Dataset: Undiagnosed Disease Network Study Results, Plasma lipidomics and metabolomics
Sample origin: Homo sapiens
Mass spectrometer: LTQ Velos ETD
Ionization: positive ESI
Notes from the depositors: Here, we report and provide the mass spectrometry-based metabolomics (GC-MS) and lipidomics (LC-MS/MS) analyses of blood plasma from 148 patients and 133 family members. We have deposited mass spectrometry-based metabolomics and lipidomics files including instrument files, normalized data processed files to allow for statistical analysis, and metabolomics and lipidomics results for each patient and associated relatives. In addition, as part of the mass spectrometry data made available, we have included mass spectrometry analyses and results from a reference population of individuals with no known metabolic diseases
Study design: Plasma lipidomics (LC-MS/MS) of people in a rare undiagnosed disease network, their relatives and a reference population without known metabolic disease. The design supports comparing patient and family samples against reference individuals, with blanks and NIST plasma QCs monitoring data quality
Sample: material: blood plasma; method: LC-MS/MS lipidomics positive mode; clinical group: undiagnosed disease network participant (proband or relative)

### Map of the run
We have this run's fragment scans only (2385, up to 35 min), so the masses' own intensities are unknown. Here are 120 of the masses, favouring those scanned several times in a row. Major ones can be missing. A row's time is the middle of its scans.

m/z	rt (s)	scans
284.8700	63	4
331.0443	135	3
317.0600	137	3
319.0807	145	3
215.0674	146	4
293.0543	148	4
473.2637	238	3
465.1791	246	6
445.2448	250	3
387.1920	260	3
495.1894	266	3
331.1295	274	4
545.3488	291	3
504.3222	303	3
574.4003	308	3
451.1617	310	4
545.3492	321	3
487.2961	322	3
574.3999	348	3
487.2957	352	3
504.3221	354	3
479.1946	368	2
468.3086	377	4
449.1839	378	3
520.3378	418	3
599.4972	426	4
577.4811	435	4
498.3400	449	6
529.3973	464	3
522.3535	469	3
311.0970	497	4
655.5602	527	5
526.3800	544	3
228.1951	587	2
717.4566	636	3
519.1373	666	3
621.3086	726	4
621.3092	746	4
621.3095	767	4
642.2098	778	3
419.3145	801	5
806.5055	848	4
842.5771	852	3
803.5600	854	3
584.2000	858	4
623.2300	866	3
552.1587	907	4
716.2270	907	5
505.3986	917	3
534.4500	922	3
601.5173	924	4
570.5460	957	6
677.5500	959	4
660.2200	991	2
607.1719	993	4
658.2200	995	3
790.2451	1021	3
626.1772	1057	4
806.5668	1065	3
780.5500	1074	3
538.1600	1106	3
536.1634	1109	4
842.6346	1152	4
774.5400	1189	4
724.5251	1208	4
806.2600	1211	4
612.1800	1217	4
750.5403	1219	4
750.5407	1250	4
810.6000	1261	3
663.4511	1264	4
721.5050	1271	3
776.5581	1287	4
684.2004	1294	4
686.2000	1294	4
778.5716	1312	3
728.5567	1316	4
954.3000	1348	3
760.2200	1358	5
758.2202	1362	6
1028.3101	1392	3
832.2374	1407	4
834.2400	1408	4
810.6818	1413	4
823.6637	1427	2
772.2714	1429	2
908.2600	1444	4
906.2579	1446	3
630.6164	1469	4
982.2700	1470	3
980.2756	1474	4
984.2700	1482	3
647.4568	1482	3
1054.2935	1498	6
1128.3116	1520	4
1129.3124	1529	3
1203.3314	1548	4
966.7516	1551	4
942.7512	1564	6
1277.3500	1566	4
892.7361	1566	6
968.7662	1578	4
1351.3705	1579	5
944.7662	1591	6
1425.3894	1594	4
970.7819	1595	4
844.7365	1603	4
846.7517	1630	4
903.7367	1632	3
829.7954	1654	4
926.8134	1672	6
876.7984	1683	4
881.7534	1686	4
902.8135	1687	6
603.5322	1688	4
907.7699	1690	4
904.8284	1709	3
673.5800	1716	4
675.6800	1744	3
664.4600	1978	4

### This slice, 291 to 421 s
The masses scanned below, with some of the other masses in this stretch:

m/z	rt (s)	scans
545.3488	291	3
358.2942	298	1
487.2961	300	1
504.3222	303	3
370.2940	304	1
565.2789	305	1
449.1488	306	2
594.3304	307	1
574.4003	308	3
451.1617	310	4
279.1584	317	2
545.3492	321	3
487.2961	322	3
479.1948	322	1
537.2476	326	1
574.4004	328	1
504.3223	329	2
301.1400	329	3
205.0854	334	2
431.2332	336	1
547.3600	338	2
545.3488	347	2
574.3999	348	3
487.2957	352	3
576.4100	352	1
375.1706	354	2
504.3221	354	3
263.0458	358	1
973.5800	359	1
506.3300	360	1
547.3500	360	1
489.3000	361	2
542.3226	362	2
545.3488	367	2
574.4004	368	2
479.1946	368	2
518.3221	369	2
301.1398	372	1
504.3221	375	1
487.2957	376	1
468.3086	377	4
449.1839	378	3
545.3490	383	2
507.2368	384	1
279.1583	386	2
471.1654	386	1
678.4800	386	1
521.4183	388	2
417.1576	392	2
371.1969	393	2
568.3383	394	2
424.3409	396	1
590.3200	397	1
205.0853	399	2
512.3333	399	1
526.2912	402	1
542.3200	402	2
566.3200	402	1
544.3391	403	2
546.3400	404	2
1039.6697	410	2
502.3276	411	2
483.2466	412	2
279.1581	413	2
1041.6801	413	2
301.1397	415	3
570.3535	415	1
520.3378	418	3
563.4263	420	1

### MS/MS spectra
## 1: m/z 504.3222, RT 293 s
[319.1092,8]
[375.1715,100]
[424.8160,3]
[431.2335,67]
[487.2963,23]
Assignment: Tentative composition C29H47NO4P+.
Possible structures for C29H43O4P [M+NH4]+ (probability): CC(C)(C)c1cc2c(c(C(C)(C)C)c1)OP(=O)(O)Oc1c(cc(C(C)(C)C)cc1C(C)(C)C)C2, p=47%; none of these, p=53%
Peak assignments: 487.2963 C29H44O4P+ loss of NH3; 431.2335 C25H36O4P+ loss of C4H11N; 375.1715 C21H28O4P+ loss of C8H19N; 319.1092 C17H20O4P+ loss of C12H27N

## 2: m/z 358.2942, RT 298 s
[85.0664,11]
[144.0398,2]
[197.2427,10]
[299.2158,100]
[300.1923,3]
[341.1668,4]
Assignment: Tentative composition C20H40NO4+. Some main peaks are unassigned, so the spectrum may be mixed.

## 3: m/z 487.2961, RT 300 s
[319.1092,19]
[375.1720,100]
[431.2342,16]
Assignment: [M+H]+ of C29H43O4P; best candidate, uncertain: CC(C)(C)c1cc2c(c(C(C)(C)C)c1)OP(=O)(O)Oc1c(cc(C(C)(C)C)cc1C(C)(C)C)C2.
Possible structures for C29H43O4P [M+H]+ (probability): CC(C)(C)c1cc2c(c(C(C)(C)C)c1)OP(=O)(O)Oc1c(cc(C(C)(C)C)cc1C(C)(C)C)C2, p=54%; CC(C)(C)c1ccc2c(C(C)(C)C)c1Cc1c(C(C)(C)C)ccc(c1C(C)(C)C)OP(=O)(O)O2, p=4%; COP1(=O)Oc2c(cc(C(C)(C)C)cc2C(C)(C)C)-c2cc(C(C)(C)C)cc(C(C)(C)C)c2O1, p=4%; CC(C)(C)c1cc2c(c(C(C)(C)C)c1)Cc1c(cc(C(C)(C)C)cc1C(C)(C)C)OP(=O)(O)O2, p=4%; none of these, p=34%
Peak assignments: 431.2342 C25H36O4P+ loss of C4H8; 375.1720 C21H28O4P+ loss of C8H16; 319.1092 C17H20O4P+ loss of C12H24

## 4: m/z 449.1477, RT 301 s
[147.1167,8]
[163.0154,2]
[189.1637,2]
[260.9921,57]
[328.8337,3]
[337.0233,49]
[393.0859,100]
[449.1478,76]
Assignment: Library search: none. Formula candidates: C19H31O8P2+, score 0.39; C24H27NaO5P+, score 0.15. Mass differences fit C4H8 to 393.0859. Low-mass fragments fit 147.1167 C11H15+.

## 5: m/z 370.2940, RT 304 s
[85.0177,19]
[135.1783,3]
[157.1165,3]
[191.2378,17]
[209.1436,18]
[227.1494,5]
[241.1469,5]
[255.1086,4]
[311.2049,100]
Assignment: Tentative composition C21H40NO4+. A better scan would help confirm this. Some main peaks are unassigned, so the spectrum may be mixed.

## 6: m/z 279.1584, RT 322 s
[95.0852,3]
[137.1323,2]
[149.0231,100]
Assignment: [M+H]+ of C16H22O4; a weak lead is Dibutyl phthalate, CCCCOC(=O)c1ccccc1C(=O)OCCCC or something close to it.
Peak assignments: 149.0231 C8H5O3+ loss of C8H18O

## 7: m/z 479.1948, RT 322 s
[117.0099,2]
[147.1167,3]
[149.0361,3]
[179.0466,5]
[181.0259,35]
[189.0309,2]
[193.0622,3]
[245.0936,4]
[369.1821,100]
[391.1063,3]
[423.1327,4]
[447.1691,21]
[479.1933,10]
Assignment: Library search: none. Formula candidates: C21H37O8P2+, score 0.28. Mass differences fit CH4O to 447.1691.

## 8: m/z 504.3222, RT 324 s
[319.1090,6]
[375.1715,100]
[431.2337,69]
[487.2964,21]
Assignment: Tentative composition C29H47NO4P+.
Possible structures for C29H43O4P [M+NH4]+ (probability): CC(C)(C)c1cc2c(c(C(C)(C)C)c1)OP(=O)(O)Oc1c(cc(C(C)(C)C)cc1C(C)(C)C)C2, p=47%; none of these, p=53%
Peak assignments: 487.2964 C29H44O4P+ loss of NH3; 431.2337 C25H36O4P+ loss of C4H11N; 375.1715 C21H28O4P+ loss of C8H19N; 319.1090 C17H20O4P+ loss of C12H27N

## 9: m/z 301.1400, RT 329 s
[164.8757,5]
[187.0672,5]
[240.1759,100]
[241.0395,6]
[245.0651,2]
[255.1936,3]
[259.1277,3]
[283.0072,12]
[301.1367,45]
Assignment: Ion formula C16H22NaO4+; adduct and structure open. This ion alone may not settle the call.

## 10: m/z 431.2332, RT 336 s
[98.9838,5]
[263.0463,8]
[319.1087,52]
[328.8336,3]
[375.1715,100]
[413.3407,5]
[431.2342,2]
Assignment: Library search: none. Formula candidates: C25H36O4P+, score 0.32. Mass differences fit C4H8 to 375.1715.

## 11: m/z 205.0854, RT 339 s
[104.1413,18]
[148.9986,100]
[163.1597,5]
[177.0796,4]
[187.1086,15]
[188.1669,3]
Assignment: Tentative composition C12H13O3+. A better scan would help confirm this. Some main peaks are unassigned, so the spectrum may be mixed.

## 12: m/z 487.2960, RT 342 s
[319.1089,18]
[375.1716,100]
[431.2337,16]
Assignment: [M+H]+ of C29H43O4P; best candidate, uncertain: CC(C)(C)c1cc2c(c(C(C)(C)C)c1)OP(=O)(O)Oc1c(cc(C(C)(C)C)cc1C(C)(C)C)C2. Likely class: Organic phosphoric acids and derivatives.
Possible structures for C29H43O4P [M+H]+ (probability): CC(C)(C)c1cc2c(c(C(C)(C)C)c1)OP(=O)(O)Oc1c(cc(C(C)(C)C)cc1C(C)(C)C)C2, p=54%; CC(C)(C)c1ccc2c(C(C)(C)C)c1Cc1c(C(C)(C)C)ccc(c1C(C)(C)C)OP(=O)(O)O2, p=4%; COP1(=O)Oc2c(cc(C(C)(C)C)cc2C(C)(C)C)-c2cc(C(C)(C)C)cc(C(C)(C)C)c2O1, p=4%; CC(C)(C)c1cc2c(c(C(C)(C)C)c1)Cc1c(cc(C(C)(C)C)cc1C(C)(C)C)OP(=O)(O)O2, p=4%; none of these, p=34%
Peak assignments: 431.2337 C25H36O4P+ loss of C4H8; 375.1716 C21H28O4P+ loss of C8H16; 319.1089 C17H20O4P+ loss of C12H24

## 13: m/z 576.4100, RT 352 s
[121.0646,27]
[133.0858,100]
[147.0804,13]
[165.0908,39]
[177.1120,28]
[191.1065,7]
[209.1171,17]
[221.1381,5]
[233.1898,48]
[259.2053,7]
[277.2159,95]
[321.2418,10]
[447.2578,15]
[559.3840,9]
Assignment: [M+NH4]+ of C30H54O9; best candidate, uncertain: Anapoe-X-114, CC(C)(C)CC(C)(C)c1ccc(OCCOCCOCCOCCOCCOCCOCCOCCO)cc1.
Possible structures for C30H54O9 [M+NH4]+ (probability): Anapoe-X-114, CC(C)(C)CC(C)(C)c1ccc(OCCOCCOCCOCCOCCOCCOCCOCCO)cc1, p=61%; none of these, p=39%
Peak assignments: 559.3840 C30H55O9+ loss of NH3; 447.2578 C22H39O9+ loss of C8H19N; 277.2159 C18H29O2+; 259.2053 C18H27O+; 233.1898 C16H25O+; 221.1381 C10H21O5+; 209.1171 C12H17O3+; 191.1065 C12H15O2+; 177.1120 C8H17O4+; 165.0908 C10H13O2+; 147.0804 C10H11O+; 133.0858 C6H13O3+; 121.0646 C8H9O+

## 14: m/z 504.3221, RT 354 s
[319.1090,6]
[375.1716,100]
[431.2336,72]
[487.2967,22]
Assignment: Comes out with scan 12, and the two masses fit one molecule, C29H43O4P, as [M+H]+ there and [M+NH4]+ here. The ion is then C29H47NO4P+.
Possible structures for C29H43O4P [M+NH4]+ (probability): CC(C)(C)c1cc2c(c(C(C)(C)C)c1)OP(=O)(O)Oc1c(cc(C(C)(C)C)cc1C(C)(C)C)C2, p=47%; none of these, p=53%
Peak assignments: 487.2967 C29H44O4P+ loss of NH3; 431.2336 C25H36O4P+ loss of C4H11N; 375.1716 C21H28O4P+ loss of C8H19N; 319.1090 C17H20O4P+ loss of C12H27N

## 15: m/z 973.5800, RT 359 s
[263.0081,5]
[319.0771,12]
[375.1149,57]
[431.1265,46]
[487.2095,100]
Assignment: Tentative composition C58H87O8P2+. A better scan would help confirm this.

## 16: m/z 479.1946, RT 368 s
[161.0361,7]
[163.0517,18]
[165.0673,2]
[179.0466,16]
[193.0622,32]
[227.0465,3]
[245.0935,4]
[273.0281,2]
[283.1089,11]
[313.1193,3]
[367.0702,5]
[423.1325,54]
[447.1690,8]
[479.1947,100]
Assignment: Tentative composition C21H37O8P2+.
Peak assignments: 479.1947 precursor; 447.1690 C20H33O7P2+ loss of CH4O; 423.1325 C17H29O8P2+ loss of C4H8; 367.0702 C13H21O8P2+ loss of C8H16; 313.1193 C15H22O5P+ loss of C6H15O3P; 283.1089 C14H20O4P+ loss of C7H17O4P; 273.0281 C7H15O7P2+; 245.0935 C11H18O4P+; 227.0465 C10H12O4P+; 193.0622 C7H14O4P+; 179.0466 C6H12O4P+; 165.0673 C6H14O3P+; 163.0517 C6H12O3P+; 161.0361 C6H10O3P+

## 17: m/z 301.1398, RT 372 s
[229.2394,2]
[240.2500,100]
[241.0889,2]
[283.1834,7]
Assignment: Ion formula C16H22NaO4+; adduct and structure open. This ion alone may not settle the call.

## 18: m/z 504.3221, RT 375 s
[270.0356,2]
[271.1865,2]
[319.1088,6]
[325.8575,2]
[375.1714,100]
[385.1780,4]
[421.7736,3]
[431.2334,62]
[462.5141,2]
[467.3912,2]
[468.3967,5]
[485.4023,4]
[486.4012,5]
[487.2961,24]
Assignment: Tentative composition C29H47NO4P+. A better scan would help confirm this.
Possible structures for C29H43O4P [M+NH4]+ (probability): CC(C)(C)c1cc2c(c(C(C)(C)C)c1)OP(=O)(O)Oc1c(cc(C(C)(C)C)cc1C(C)(C)C)C2, p=32%; none of these, p=68%
Peak assignments: 487.2961 C29H44O4P+ loss of NH3; 431.2334 C25H36O4P+ loss of C4H11N; 375.1714 C21H28O4P+ loss of C8H19N; 319.1088 C17H20O4P+ loss of C12H27N

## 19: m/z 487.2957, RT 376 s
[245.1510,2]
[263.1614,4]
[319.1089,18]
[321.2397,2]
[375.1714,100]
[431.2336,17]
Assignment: [M+H]+ of C29H43O4P; best candidate, uncertain: CC(C)(C)c1cc2c(c(C(C)(C)C)c1)OP(=O)(O)Oc1c(cc(C(C)(C)C)cc1C(C)(C)C)C2. Likely class: Organic phosphoric acids and derivatives.
Possible structures for C29H43O4P [M+H]+ (probability): CC(C)(C)c1cc2c(c(C(C)(C)C)c1)OP(=O)(O)Oc1c(cc(C(C)(C)C)cc1C(C)(C)C)C2, p=52%; CC(C)(C)c1ccc2c(C(C)(C)C)c1Cc1c(C(C)(C)C)ccc(c1C(C)(C)C)OP(=O)(O)O2, p=4%; COP1(=O)Oc2c(cc(C(C)(C)C)cc2C(C)(C)C)-c2cc(C(C)(C)C)cc(C(C)(C)C)c2O1, p=4%; CC(C)(C)c1cc2c(c(C(C)(C)C)c1)Cc1c(cc(C(C)(C)C)cc1C(C)(C)C)OP(=O)(O)O2, p=4%; none of these, p=36%
Peak assignments: 431.2336 C25H36O4P+ loss of C4H8; 375.1714 C21H28O4P+ loss of C8H16; 319.1089 C17H20O4P+ loss of C12H24

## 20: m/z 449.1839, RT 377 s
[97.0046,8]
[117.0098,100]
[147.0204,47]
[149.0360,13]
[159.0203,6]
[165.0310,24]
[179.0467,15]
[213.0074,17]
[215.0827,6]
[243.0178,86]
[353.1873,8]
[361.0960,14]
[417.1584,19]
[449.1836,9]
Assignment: Tentative composition C20H35O7P2+.
Peak assignments: 449.1836 precursor; 417.1584 C19H31O6P2+ loss of CH4O; 361.0960 C15H23O6P2+ loss of C5H12O; 353.1873 C19H30O4P+ loss of CH5O3P; 243.0178 C6H13O6P2+; 215.0827 C10H16O3P+; 213.0074 C5H11O5P2+; 179.0467 C6H12O4P+; 165.0310 C5H10O4P+; 159.0203 C6H8O3P+; 149.0360 C5H10O3P+; 147.0204 C5H8O3P+; 97.0046 CH6O3P+

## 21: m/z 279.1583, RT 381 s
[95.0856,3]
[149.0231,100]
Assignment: [M+H]+ of C16H22O4; a weak lead is Dibutyl phthalate, CCCCOC(=O)c1ccccc1C(=O)OCCCC or something close to it.
Peak assignments: 149.0231 C8H5O3+ loss of C8H18O

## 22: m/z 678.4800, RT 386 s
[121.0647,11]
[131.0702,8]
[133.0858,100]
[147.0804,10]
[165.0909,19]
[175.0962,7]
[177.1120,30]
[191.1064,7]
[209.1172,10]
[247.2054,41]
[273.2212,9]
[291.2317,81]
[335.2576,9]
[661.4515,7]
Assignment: [M+NH4]+ of C35H64O11; a weak lead is CCCCCCCCCc1ccc(OCCOCCOCCOCCOCCOCCOCCOCCOCCOCCO)cc1 or something close to it. Likely class: Phenol ethers.
Possible structures for C35H64O11 [M+NH4]+ (probability): CCCCCCCCCc1ccc(OCCOCCOCCOCCOCCOCCOCCOCCOCCOCCO)cc1, p=34%; CC(C)CC(C)CC(C)c1ccc(OCCOCCOCCOCCOCCOCCOCCOCCOCCOCCO)cc1, p=6%; CCC(C)CCC(CC)c1ccc(OCCOCCOCCOCCOCCOCCOCCOCCOCCOCCO)cc1, p=6%; CCCCCCC(C)(C)c1ccc(OCCOCCOCCOCCOCCOCCOCCOCCOCCOCCO)cc1, p=4%; CC(C)CCCCCCc1ccc(OCCOCCOCCOCCOCCOCCOCCOCCOCCOCCO)cc1, p=3%; none of these, p=47%
Peak assignments: 661.4515 C35H65O11+ loss of NH3; 335.2576 C21H35O3+; 291.2317 C19H31O2+; 273.2212 C19H29O+; 247.2054 C17H27O+; 209.1172 C12H17O3+; 191.1064 C12H15O2+; 177.1120 C8H17O4+; 175.0962 C8H15O4+; 165.0909 C10H13O2+; 147.0804 C10H11O+; 133.0858 C6H13O3+; 131.0702 C6H11O3+; 121.0647 C8H9O+

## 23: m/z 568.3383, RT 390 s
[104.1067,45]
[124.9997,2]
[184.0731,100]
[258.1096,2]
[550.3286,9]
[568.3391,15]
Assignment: Lipid: LPC 22:6 (C30H50NO7P, [M+H]+).
Peak assignments: 568.3391 precursor; 550.3286 C30H49NO6P+ loss of H2O; 184.0731 C5H15NO4P+; 104.1067 C5H14NO+

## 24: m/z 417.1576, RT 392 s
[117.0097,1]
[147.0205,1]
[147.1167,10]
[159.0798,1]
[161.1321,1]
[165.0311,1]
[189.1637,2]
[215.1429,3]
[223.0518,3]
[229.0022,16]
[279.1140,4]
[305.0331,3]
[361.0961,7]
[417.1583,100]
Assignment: [M+H]+ of C19H30O6P2; a weak lead is CC(C)(C)c1ccc(OP2OCC3(COP(O)OC3)CO2)c(C(C)(C)C)c1 or something close to it.
Possible structures for C19H30O6P2 [M+H]+ (probability): CC(C)(C)c1ccc(OP2OCC3(COP(O)OC3)CO2)c(C(C)(C)C)c1, p=35%; none of these, p=65%
Peak assignments: 417.1583 precursor; 361.0961 C15H23O6P2+ loss of C4H8; 305.0331 C11H15O6P2+ loss of C8H16; 279.1140 C15H20O3P+ loss of C4H11O3P; 229.0022 C5H11O6P2+ loss of C14H20; 223.0518 C11H12O3P+ loss of C8H19O3P; 215.1429 C15H19O+; 189.1637 C14H21+; 161.1321 C12H17+; 159.0798 C11H11O+; 147.1167 C11H15+; 147.0205 C5H8O3P+

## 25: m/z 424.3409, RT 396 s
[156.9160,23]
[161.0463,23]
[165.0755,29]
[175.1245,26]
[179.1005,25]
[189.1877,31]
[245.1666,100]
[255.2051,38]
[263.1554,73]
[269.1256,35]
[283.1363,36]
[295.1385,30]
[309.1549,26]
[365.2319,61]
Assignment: Tentative composition C25H46NO4+.

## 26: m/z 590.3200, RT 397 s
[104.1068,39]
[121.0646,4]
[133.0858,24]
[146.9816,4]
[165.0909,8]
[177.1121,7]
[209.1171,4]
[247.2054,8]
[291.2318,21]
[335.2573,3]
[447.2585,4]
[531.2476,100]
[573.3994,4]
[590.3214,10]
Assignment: Elutes with scan 23, and the two masses fit one molecule, C30H50NO7P, as [M+H]+ there and [M+Na]+ here. Tentatively the lipid LPC 22:6 (C30H50NO7P, [M+Na]+).
Peak assignments: 590.3214 precursor; 531.2476 C27H41NaO7P+ loss of C3H9N; 291.2318 C19H31O2+; 247.2054 C17H27O+; 209.1171 C12H17O3+; 165.0909 C10H13O2+; 121.0646 C8H9O+; 104.1068 C5H14NO+

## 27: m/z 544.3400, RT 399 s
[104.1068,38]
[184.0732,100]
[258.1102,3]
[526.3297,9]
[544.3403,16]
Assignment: Level 3: LPC 20:4 | C28H50NO7P | [M+H]+.
Peak assignments: 544.3403 precursor; 526.3297 C28H49NO6P+ loss of H2O; 184.0732 C5H15NO4P+; 104.1068 C5H14NO+

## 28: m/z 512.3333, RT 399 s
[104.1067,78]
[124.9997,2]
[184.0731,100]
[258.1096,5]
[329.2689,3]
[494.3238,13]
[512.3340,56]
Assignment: Tentatively the lipid LPC 16:0;O (C24H50NO8P, [M+H]+).
Peak assignments: 512.3340 precursor; 494.3238 C24H49NO7P+ loss of H2O; 258.1096 C8H21NO6P+; 184.0731 C5H15NO4P+; 104.1067 C5H14NO+

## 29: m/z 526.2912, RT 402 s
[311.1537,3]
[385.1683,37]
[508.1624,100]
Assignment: Ion formula C27H45NO7P+; adduct and structure open. A better scan would help confirm this. Some main peaks are unassigned, so the spectrum may be mixed.

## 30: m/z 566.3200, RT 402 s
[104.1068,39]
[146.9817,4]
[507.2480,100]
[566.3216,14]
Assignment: Elutes with scan 27, and together they fit one molecule, C28H50NO7P, as [M+H]+ there and [M+Na]+ here. Probably LPC 20:4, C28H50NO7P, as [M+Na]+.
Peak assignments: 566.3216 precursor; 507.2480 C25H41NaO7P+ loss of C3H9N; 146.9817 C2H5NaO4P+; 104.1068 C5H14NO+

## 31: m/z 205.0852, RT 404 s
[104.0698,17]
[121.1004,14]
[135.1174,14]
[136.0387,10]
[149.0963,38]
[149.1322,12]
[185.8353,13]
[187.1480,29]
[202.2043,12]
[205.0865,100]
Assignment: Tentative composition C12H13O3+.

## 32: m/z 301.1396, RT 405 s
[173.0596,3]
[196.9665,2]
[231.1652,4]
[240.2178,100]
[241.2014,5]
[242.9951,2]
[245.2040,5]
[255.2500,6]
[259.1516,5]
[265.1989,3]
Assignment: Tentative composition C16H22NaO4+. A better scan would help confirm this.

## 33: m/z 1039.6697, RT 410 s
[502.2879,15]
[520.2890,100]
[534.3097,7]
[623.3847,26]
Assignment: Tentative composition C52H101N2O14P2+. A better scan would help confirm this. Some main peaks are unassigned, so the spectrum may be mixed.

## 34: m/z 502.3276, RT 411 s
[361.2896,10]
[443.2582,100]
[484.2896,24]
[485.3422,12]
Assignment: Tentative composition C26H49NO6P+. A better scan would help confirm this.

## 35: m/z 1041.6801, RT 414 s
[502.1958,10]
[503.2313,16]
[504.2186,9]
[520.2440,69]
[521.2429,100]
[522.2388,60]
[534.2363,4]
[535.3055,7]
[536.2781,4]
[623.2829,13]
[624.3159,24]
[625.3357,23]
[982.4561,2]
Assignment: Tentative composition C52H101N2O14P2+. The selected precursor is its M+2 isotope peak.

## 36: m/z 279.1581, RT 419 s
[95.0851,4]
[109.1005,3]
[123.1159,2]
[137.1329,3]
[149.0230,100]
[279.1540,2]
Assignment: [M+H]+ of C16H22O4; a weak lead is Dibutyl phthalate, CCCCOC(=O)c1ccccc1C(=O)OCCCC or something close to it. Likely class: Benzene and substituted derivatives.
Peak assignments: 149.0230 C8H5O3+ loss of C8H18O; 95.0851 C7H11+ loss of C9H12O4

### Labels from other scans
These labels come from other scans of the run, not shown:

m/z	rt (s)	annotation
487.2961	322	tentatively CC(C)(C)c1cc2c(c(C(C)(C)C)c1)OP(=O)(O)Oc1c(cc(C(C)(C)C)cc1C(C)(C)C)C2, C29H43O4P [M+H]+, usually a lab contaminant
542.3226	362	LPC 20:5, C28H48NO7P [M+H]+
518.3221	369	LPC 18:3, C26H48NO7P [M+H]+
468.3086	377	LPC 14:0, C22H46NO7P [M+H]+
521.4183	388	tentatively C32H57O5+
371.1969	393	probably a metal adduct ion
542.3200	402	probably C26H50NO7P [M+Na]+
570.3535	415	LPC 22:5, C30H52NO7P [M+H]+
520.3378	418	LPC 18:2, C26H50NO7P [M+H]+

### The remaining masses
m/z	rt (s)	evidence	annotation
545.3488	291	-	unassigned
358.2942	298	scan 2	tentatively C20H40NO4+ (the spectrum may be mixed)
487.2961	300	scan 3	tentatively CC(C)(C)c1cc2c(c(C(C)(C)C)c1)OP(=O)(O)Oc1c(cc(C(C)(C)C)cc1C(C)(C)C)C2, C29H43O4P [M+H]+, usually a lab contaminant
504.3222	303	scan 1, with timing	probably [M+NH4]+ of the molecule that gives 487.2961 (C29H43O4P), usually a lab contaminant
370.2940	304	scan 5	tentatively C21H40NO4+ (the spectrum may be mixed)
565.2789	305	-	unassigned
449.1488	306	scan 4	unassigned
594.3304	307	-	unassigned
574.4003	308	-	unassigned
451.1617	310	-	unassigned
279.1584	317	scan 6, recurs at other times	tentatively Dibutyl phthalate or an isomer, C16H22O4 [M+H]+, usually a lab contaminant (perhaps background, or a peak's tail)
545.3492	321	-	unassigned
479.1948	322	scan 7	unassigned
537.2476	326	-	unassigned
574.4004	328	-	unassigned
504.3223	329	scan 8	tentatively C29H47NO4P+
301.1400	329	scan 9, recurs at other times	probably C16H22NaO4+ (perhaps background, or a peak's tail)
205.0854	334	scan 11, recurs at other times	tentatively C12H13O3+ (the spectrum may be mixed) (perhaps background, or a peak's tail)
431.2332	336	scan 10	unassigned
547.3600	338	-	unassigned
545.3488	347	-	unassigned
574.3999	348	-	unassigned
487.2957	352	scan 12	tentatively CC(C)(C)c1cc2c(c(C(C)(C)C)c1)OP(=O)(O)Oc1c(cc(C(C)(C)C)cc1C(C)(C)C)C2, C29H43O4P [M+H]+, usually a lab contaminant
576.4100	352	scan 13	tentatively Anapoe-X-114, C30H54O9 [M+NH4]+, usually a lab contaminant
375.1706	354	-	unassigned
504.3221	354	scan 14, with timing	probably [M+NH4]+ of the molecule that gives 487.2957 (C29H43O4P), usually a lab contaminant
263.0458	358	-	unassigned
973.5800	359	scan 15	tentatively C58H87O8P2+
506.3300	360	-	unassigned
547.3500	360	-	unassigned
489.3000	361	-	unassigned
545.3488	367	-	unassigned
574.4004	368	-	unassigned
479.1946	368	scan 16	tentatively C21H37O8P2+
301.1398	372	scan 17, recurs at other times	probably C16H22NaO4+ (perhaps background, or a peak's tail)
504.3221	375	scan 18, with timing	probably [M+NH4]+ of the molecule that gives 487.2957 (C29H43O4P), usually a lab contaminant
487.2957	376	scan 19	tentatively CC(C)(C)c1cc2c(c(C(C)(C)C)c1)OP(=O)(O)Oc1c(cc(C(C)(C)C)cc1C(C)(C)C)C2, C29H43O4P [M+H]+, usually a lab contaminant
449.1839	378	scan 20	tentatively C20H35O7P2+
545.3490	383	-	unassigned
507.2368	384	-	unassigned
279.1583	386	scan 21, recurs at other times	tentatively Dibutyl phthalate or an isomer, C16H22O4 [M+H]+, usually a lab contaminant (perhaps background, or a peak's tail)
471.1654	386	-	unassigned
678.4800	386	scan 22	tentatively CCCCCCCCCc1ccc(OCCOCCOCCOCCOCCOCCOCCOCCOCCOCCO)cc1 or an isomer, C35H64O11 [M+NH4]+, usually a lab contaminant
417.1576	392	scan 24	tentatively CC(C)(C)c1ccc(OP2OCC3(COP(O)OC3)CO2)c(C(C)(C)C)c1 or an isomer, C19H30O6P2 [M+H]+, usually a lab contaminant
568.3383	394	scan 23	LPC 22:6, C30H50NO7P [M+H]+
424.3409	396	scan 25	tentatively C25H46NO4+
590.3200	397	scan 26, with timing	probably [M+Na]+ of the molecule that gives 568.3383 (LPC 22:6)
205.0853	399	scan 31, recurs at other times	tentatively C12H13O3+ (perhaps background, or a peak's tail)
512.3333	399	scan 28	tentatively LPC 16:0;O, C24H50NO8P [M+H]+
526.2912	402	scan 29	probably C27H45NO7P+ (the spectrum may be mixed)
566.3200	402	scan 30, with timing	probably [M+Na]+ of the molecule that gives 544.3391 (LPC 20:4)
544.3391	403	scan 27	LPC 20:4, C28H50NO7P [M+H]+
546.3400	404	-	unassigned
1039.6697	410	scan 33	tentatively C52H101N2O14P2+ (the spectrum may be mixed)
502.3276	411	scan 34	tentatively C26H49NO6P+
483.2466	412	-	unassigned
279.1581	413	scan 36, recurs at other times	tentatively Dibutyl phthalate or an isomer, C16H22O4 [M+H]+, usually a lab contaminant (perhaps background, or a peak's tail)
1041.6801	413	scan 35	perhaps an isotope peak of C52H101N2O14P2+
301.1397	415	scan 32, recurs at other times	tentatively C16H22NaO4+ (perhaps background, or a peak's tail)
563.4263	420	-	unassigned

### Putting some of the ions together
- At 300 s, 2 masses probably come from one molecule, tentatively CC(C)(C)c1cc2c(c(C(C)(C)C)c1)OP(=O)(O)Oc1c(cc(C(C)(C)C)cc1C(C)(C)C)C2 (C29H43O4P), usually a lab contaminant: 487.2961 [M+H]+ and 504.3222 [M+NH4]+.
- At 352 s, 2 masses probably come from one molecule, tentatively CC(C)(C)c1cc2c(c(C(C)(C)C)c1)OP(=O)(O)Oc1c(cc(C(C)(C)C)cc1C(C)(C)C)C2 (C29H43O4P), usually a lab contaminant: 487.2957 [M+H]+ and 504.3221 [M+NH4]+.
- At 376 s, 2 masses probably come from one molecule, tentatively CC(C)(C)c1cc2c(c(C(C)(C)C)c1)OP(=O)(O)Oc1c(cc(C(C)(C)C)cc1C(C)(C)C)C2 (C29H43O4P), usually a lab contaminant: 487.2957 [M+H]+ and 504.3221 [M+NH4]+.
- At 394 s, 2 masses probably come from one molecule, LPC 22:6 (C30H50NO7P): 568.3383 [M+H]+ and 590.3200 [M+Na]+.
- At 403 s, 2 masses probably come from one molecule, LPC 20:4 (C28H50NO7P): 544.3391 [M+H]+ and 566.3200 [M+Na]+.